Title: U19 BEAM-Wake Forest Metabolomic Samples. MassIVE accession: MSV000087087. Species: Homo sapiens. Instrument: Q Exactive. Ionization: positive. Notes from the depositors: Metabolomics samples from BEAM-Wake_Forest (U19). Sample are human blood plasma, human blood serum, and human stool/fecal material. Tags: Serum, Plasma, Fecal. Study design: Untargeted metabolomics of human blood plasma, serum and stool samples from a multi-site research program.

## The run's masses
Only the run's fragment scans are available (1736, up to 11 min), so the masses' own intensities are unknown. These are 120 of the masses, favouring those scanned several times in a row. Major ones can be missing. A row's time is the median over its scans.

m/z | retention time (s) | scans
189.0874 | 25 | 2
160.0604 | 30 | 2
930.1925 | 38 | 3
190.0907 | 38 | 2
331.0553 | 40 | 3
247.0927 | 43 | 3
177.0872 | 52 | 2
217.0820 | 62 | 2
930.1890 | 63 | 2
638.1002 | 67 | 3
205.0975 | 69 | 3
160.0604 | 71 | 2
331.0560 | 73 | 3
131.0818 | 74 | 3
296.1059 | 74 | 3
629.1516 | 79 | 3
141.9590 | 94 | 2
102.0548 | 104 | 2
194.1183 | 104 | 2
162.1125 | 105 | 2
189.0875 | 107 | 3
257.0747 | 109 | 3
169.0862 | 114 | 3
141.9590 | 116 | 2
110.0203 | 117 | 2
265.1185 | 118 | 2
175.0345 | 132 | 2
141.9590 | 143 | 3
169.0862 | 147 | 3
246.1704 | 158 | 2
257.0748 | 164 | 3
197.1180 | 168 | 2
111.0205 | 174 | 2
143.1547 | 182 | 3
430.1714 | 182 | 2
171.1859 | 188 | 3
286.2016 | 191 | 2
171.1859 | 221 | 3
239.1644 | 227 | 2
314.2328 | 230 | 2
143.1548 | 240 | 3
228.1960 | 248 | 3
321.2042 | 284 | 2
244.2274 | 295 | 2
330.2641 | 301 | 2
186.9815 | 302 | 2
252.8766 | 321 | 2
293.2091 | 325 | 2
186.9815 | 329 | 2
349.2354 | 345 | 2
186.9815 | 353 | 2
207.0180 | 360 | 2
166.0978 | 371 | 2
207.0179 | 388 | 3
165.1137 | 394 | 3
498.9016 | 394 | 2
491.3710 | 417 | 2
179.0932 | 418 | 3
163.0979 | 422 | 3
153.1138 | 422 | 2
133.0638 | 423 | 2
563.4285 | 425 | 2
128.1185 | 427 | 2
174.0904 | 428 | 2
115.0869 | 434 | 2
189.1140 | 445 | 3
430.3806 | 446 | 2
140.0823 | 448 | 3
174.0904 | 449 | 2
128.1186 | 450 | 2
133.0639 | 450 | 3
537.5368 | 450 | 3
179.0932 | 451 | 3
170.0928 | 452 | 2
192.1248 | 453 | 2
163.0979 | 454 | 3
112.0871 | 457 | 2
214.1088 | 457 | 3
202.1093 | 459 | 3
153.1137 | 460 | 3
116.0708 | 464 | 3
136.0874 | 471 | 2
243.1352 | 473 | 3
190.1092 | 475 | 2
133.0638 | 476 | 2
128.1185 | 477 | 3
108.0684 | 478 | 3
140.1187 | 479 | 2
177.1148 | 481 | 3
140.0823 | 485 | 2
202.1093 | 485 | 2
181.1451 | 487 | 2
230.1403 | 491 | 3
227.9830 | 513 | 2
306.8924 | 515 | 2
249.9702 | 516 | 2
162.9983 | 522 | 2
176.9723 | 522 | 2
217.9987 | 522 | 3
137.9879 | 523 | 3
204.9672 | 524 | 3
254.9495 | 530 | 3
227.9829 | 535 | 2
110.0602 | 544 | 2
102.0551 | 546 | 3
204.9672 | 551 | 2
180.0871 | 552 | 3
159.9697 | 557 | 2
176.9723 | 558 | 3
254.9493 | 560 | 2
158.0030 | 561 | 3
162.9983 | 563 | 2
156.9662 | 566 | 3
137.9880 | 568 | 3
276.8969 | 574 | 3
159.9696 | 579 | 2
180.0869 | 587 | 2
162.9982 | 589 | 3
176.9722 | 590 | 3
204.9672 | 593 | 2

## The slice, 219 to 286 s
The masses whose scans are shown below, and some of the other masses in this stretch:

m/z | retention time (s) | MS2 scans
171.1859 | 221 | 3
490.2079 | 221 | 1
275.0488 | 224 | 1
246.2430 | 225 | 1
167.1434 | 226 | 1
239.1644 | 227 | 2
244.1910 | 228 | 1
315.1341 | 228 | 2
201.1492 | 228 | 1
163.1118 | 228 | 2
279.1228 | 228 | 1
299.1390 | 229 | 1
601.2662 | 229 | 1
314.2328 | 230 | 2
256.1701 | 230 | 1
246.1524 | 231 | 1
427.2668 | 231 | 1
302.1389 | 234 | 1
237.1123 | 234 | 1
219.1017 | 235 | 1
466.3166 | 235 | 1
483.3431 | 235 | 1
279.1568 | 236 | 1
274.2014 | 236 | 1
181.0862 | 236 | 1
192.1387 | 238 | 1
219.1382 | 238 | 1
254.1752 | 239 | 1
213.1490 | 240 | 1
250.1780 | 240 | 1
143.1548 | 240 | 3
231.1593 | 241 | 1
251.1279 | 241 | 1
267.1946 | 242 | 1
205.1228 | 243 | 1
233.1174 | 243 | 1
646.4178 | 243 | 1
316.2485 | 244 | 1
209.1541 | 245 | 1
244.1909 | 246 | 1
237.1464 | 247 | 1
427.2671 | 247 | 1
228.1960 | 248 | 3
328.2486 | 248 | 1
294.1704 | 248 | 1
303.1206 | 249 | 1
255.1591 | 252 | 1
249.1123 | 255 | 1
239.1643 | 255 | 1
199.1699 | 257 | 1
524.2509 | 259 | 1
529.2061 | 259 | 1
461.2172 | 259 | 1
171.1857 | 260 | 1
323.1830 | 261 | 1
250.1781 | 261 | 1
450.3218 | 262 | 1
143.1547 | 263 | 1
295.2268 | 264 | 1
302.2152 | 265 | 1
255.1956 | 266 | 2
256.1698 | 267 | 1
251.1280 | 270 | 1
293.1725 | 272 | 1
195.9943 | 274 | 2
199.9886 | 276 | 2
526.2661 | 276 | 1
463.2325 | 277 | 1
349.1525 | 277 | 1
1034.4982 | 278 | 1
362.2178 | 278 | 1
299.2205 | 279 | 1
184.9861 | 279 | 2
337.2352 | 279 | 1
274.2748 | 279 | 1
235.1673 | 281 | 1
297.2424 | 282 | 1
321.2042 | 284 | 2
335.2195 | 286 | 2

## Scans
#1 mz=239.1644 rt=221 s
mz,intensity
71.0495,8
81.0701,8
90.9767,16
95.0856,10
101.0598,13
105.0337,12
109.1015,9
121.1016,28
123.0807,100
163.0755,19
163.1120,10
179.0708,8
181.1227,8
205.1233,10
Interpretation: Composition C14H23O3+; not identified further. Confidence 1.00.

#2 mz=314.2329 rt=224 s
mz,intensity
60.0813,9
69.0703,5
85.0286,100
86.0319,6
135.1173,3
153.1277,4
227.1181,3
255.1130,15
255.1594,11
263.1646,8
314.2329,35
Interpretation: Level 3: CAR 10:1 | C17H31NO4 | [M+H]+.

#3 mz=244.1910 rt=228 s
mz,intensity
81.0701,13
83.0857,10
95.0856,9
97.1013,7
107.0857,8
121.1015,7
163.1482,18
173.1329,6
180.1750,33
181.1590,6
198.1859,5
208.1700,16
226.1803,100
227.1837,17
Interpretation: Ion C13H26NO3+, likely [M+H]+ of C13H25NO3; structure open. Confidence 0.98. Class: Fatty Acyls.
Chance of each structure for C13H25NO3 [M+H]+:
- 13-amino-13-oxotridecanoic acid, NC(=O)CCCCCCCCCCCC(=O)O (in silico), p=21%
- not listed, p=79%

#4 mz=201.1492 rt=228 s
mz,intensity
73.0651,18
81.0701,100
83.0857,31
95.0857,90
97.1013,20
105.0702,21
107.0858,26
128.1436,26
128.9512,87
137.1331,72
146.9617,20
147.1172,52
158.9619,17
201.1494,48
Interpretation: Ion C11H21O3+, likely [M+H]+ of C11H20O3; structure open. Confidence 0.93.
Chance of each structure for C11H20O3 [M+H]+:
- 9-acetyl pelargonic acid, CC(=O)CCCCCCCCC(=O)O, p=10%
- not listed, p=90%

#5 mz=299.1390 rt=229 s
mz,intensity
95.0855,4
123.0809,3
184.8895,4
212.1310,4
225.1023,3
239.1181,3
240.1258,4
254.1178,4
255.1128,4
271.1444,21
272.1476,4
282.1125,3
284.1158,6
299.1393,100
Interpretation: Best ion formula, uncertain: C17H19N2O3+. Confidence 0.52.

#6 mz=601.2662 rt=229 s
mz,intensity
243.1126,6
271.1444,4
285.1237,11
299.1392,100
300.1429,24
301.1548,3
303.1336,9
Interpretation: Composition C33H37N4O7+; not identified further. Confidence 0.95. Class: Tetrapyrroles and derivatives.

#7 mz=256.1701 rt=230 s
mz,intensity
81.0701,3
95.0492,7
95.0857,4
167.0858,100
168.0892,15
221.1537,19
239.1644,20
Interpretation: Composition C17H22NO+; not identified further. Confidence 1.00. Class: Benzene and substituted derivatives.

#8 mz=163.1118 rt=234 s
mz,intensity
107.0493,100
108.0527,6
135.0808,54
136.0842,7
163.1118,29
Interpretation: Composition C11H15O+; not identified further. Confidence 1.00.
Chance of each structure for C11H16O2 [M+H-H2O]+:
- 1-(4-ethoxyphenyl)propan-1-ol, CCOc1ccc(C(O)CC)cc1, p=18%
- not listed, p=82%

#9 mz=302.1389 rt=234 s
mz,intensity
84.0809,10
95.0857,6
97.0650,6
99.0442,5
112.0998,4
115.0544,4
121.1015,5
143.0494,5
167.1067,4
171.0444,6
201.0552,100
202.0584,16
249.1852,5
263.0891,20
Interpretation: Composition C17H20NO4+; not identified further. Confidence 1.00. Class: Benzodioxoles.

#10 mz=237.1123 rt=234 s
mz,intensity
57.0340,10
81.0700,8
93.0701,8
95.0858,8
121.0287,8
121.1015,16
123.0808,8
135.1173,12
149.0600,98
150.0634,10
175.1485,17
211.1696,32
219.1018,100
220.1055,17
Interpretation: Composition C13H17O4+; not identified further. Confidence 1.00.

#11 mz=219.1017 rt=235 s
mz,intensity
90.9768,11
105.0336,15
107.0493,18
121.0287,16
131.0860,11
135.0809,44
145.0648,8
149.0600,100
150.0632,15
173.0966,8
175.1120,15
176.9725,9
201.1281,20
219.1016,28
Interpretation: Composition C13H15O3+; not identified further. Confidence 1.00.

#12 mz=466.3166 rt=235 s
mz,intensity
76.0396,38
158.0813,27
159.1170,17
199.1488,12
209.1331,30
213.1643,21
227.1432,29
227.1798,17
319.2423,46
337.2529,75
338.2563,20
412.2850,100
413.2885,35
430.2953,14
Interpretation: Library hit: glycocholic acid; C26H43NO6; [M+H]+; CC(CCC(O)=NCC(=O)O)C1CCC2C3C(O)CC4CC(O)CCC4(C)C3CC(O)C12C. Stereochemistry is not determined. Compound class: Steroids and steroid derivatives.

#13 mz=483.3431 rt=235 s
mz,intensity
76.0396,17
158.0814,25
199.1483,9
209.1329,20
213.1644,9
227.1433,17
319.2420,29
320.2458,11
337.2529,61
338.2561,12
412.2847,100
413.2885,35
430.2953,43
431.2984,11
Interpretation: Elutes with scan 12, and together they fit one molecule, C26H43NO6, as [M+H]+ there and [M+NH4]+ here. Formula C26H43NO6, ion [M+NH4]+. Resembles glycocholic acid (C12CCC(C(C)CCC(O)=NCC(=O)O)C1(C)C(O)CC1C2C(O)CC2CC(O)CCC21C) but not peak for peak; possibly an isomer. (Steroids and steroid derivatives)

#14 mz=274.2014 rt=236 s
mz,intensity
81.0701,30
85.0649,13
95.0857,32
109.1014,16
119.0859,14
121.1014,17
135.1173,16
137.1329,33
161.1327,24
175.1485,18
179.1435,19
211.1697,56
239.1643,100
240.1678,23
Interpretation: Ion C14H28NO4+, likely [M+NH4]+ of C14H24O4; structure open. Confidence 0.94.

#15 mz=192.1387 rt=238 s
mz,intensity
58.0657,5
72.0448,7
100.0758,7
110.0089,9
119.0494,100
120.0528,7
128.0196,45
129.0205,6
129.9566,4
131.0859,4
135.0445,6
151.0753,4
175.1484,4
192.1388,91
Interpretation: Composition C12H18NO+; not identified further. Confidence 1.00. Class: Benzene and substituted derivatives.

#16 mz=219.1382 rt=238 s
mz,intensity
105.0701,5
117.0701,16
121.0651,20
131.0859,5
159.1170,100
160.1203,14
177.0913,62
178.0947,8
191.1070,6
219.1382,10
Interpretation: Composition C14H19O2+; not identified further. Confidence 1.00.

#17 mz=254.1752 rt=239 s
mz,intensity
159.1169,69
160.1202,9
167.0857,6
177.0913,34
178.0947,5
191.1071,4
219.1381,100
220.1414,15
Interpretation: Ion C14H24NO3+, likely [M+NH4]+ of C14H20O3; structure open. Confidence 0.99. Class: Prenol lipids.

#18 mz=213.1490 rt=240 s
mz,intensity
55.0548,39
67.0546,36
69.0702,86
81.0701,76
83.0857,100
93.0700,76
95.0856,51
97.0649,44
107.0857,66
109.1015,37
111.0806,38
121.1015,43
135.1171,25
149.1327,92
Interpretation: Level 2: Dodecanedioic acid | C12H22O4 | [M+H-H2O]+ | O=C(O)CCCCCCCCCCC(=O)O Lipid shorthand: FA 12:1;O2. Chain isomers are possible. Compound class: Lipids and lipid-like molecules / Fatty Acyls.

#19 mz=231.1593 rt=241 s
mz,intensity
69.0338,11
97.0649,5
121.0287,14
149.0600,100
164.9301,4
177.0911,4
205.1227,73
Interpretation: Composition C12H23O4+; not identified further. This scan alone may not settle the call. Much of the strong signal is not assigned to this ion.

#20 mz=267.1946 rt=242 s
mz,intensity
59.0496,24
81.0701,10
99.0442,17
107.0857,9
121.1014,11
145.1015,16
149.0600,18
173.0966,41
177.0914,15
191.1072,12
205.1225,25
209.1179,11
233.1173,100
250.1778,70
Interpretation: Best ion formula, uncertain: C16H27O3+. This scan alone may not settle the call. Much of the strong signal is not assigned to this ion.

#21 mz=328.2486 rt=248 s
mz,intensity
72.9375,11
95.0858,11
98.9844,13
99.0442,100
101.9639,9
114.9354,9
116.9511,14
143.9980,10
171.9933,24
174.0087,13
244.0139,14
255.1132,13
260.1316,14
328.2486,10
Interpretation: Best ion formula, uncertain: C18H34NO4+.

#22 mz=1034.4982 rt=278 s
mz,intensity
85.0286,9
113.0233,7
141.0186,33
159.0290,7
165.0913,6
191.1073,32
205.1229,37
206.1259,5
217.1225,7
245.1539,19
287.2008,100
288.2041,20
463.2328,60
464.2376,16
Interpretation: Ion C52H76NO20+, likely [2M+NH4]+ of C26H36O10; structure open. Another ion of the same compound would help confirm this. Confidence 0.78.

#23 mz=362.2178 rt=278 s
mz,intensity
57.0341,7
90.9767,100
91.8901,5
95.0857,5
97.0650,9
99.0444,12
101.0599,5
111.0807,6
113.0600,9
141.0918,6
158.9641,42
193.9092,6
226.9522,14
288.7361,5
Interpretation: Best ion formula, uncertain: C17H32NO7+. This scan alone may not settle the call. Much of the strong signal is not assigned to this ion.

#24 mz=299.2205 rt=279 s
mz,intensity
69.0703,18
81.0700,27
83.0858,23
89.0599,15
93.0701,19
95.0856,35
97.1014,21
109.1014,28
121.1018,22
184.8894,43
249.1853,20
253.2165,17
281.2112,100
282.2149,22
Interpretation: Neutral losses: H2O to 281.2112. Best ion formula, uncertain: C17H31O4+. Confidence 0.79.

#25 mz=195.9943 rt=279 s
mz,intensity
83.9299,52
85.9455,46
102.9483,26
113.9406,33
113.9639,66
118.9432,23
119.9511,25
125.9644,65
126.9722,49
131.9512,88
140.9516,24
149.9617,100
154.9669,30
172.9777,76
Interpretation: Reads as inorganic or metal-containing ion. Confidence 0.80.

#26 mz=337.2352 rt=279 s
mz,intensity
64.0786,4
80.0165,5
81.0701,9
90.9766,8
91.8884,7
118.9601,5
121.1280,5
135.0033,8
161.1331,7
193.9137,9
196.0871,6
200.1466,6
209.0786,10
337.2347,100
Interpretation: Best ion formula, uncertain: C18H34NaO4+. This scan alone may not settle the call.

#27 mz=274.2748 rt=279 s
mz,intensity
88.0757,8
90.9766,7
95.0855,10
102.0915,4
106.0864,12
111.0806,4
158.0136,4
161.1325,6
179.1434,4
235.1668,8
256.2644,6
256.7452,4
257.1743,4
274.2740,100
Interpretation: Neutral losses: H2O to 256.2644. Ion C16H36NO2+, likely [M+H]+ of C16H35NO2; structure open. Confidence 0.83.
Chance of each structure:
- Lauryldiethanolamine, CCCCCCCCCCCCN(CCO)CCO as [M+H]+, p=33%
- Palmitic acid, CCCCCCCCCCCCCCCC(=O)O as [M+NH4]+, p=26%
- not listed, p=41%

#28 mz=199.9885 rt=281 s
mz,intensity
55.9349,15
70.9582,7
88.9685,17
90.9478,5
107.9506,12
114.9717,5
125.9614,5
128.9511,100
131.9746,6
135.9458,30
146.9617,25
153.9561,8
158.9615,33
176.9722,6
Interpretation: Reads as inorganic or metal-containing ion. Confidence 0.80.

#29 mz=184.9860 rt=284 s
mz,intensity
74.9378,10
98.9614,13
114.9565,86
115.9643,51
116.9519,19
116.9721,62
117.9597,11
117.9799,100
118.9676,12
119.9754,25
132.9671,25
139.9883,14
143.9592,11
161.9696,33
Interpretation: Reads as inorganic or metal-containing ion. Confidence 0.80.

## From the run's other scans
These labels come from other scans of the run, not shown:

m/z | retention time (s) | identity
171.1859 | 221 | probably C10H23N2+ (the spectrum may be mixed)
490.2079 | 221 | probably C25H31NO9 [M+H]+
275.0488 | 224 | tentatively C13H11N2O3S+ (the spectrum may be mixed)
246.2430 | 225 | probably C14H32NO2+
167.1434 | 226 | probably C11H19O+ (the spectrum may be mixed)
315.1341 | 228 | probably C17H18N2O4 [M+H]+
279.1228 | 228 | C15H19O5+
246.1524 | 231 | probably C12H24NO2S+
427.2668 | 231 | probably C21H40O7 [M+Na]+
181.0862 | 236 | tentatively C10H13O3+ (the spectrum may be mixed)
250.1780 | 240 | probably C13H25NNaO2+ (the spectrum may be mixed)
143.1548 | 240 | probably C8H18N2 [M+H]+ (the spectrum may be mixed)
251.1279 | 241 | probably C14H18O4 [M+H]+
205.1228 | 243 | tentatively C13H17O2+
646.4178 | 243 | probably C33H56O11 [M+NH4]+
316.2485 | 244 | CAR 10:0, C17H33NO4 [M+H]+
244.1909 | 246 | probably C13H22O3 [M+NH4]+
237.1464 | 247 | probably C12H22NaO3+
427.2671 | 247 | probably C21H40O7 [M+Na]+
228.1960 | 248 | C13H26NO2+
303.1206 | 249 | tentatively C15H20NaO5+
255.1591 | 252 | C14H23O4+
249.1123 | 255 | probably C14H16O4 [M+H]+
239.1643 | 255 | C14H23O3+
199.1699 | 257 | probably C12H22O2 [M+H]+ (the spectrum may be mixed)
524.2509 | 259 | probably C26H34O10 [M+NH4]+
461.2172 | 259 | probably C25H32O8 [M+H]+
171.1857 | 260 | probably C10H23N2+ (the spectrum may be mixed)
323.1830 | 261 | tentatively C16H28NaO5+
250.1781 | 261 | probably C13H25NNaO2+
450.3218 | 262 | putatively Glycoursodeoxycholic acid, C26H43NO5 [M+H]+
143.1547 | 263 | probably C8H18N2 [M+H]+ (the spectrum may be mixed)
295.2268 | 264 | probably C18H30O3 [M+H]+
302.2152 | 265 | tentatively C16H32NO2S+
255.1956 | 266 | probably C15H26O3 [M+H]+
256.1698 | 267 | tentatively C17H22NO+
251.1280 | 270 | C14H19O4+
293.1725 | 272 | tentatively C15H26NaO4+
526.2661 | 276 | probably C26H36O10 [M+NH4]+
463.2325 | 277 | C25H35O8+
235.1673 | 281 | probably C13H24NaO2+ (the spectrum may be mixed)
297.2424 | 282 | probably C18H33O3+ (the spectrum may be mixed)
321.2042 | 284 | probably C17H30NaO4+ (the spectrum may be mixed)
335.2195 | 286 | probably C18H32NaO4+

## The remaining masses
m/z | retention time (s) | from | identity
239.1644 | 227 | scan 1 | C14H23O3+
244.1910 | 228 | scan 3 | probably C13H25NO3 [M+H]+
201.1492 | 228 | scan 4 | probably C11H20O3 [M+H]+
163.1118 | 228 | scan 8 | C11H15O+
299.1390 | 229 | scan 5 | tentatively C17H19N2O3+
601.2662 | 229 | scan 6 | C33H37N4O7+
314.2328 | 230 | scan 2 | CAR 10:1, C17H31NO4 [M+H]+
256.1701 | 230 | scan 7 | C17H22NO+
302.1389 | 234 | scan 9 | C17H20NO4+
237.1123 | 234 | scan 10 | C13H17O4+
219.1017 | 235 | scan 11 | C13H15O3+
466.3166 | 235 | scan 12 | putatively glycocholic acid, C26H43NO6 [M+H]+
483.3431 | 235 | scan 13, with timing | probably [M+NH4]+ of the molecule that gives 466.3166 (putatively glycocholic acid)
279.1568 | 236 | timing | probably [M+Na]+ of the molecule that gives 274.2014 (C14H24O4)
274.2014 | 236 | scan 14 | probably C14H24O4 [M+NH4]+
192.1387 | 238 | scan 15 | C12H18NO+
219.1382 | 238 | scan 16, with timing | probably [M+H-H2O]+ of the molecule that gives 254.1752 (C14H20O3)
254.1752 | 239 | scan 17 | probably C14H20O3 [M+NH4]+
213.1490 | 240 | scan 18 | putatively Dodecanedioic acid or an isomer, C12H22O4 [M+H-H2O]+
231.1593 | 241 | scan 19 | probably C12H23O4+ (the spectrum may be mixed)
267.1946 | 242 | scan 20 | tentatively C16H27O3+ (the spectrum may be mixed)
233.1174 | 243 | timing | probably [M+H-H2O]+ of the molecule that gives 251.1279 (C14H18O4)
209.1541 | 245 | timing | probably [M+H-H2O]+ of the molecule that gives 244.1909 (C13H22O3)
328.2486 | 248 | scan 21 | tentatively C18H34NO4+
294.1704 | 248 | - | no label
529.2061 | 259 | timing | probably [M+Na]+ of the molecule that gives 524.2509 (C26H34O10)
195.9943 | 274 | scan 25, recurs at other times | probably an inorganic or metal-containing ion (perhaps background, or a peak's tail)
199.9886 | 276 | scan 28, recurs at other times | probably an inorganic or metal-containing ion (perhaps background, or a peak's tail)
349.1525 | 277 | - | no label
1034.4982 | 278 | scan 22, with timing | probably [2M+NH4]+ of the molecule that gives 526.2661 (C26H36O10)
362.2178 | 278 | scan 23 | tentatively C17H32NO7+ (the spectrum may be mixed)
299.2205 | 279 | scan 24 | tentatively C17H31O4+
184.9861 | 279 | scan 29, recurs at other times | probably an inorganic or metal-containing ion (perhaps background, or a peak's tail)
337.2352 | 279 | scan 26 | tentatively C18H34NaO4+
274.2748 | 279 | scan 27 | probably C16H35NO2 [M+H]+

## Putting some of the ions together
- At 235 s, 2 masses probably come from one molecule, putatively glycocholic acid (C26H43NO6): 466.3166 [M+H]+ and 483.3431 [M+NH4]+.
- At 236 s, 2 masses probably come from one molecule, C14H24O4: 274.2014 [M+NH4]+ and 279.1568 [M+Na]+.
- At 239 s, 2 masses probably come from one molecule, C14H20O3: 254.1752 [M+NH4]+ and 219.1382 [M+H-H2O]+.
- At 241 s, 2 masses probably come from one molecule, C14H18O4: 251.1279 [M+H]+ and 233.1174 [M+H-H2O]+.
- At 246 s, 2 masses probably come from one molecule, C13H22O3: 244.1909 [M+NH4]+ and 209.1541 [M+H-H2O]+.
- At 259 s, 2 masses probably come from one molecule, C26H34O10: 524.2509 [M+NH4]+ and 529.2061 [M+Na]+.
- At 276 s, 2 masses probably come from one molecule, C26H36O10: 526.2661 [M+NH4]+ and 1034.4982 [2M+NH4]+.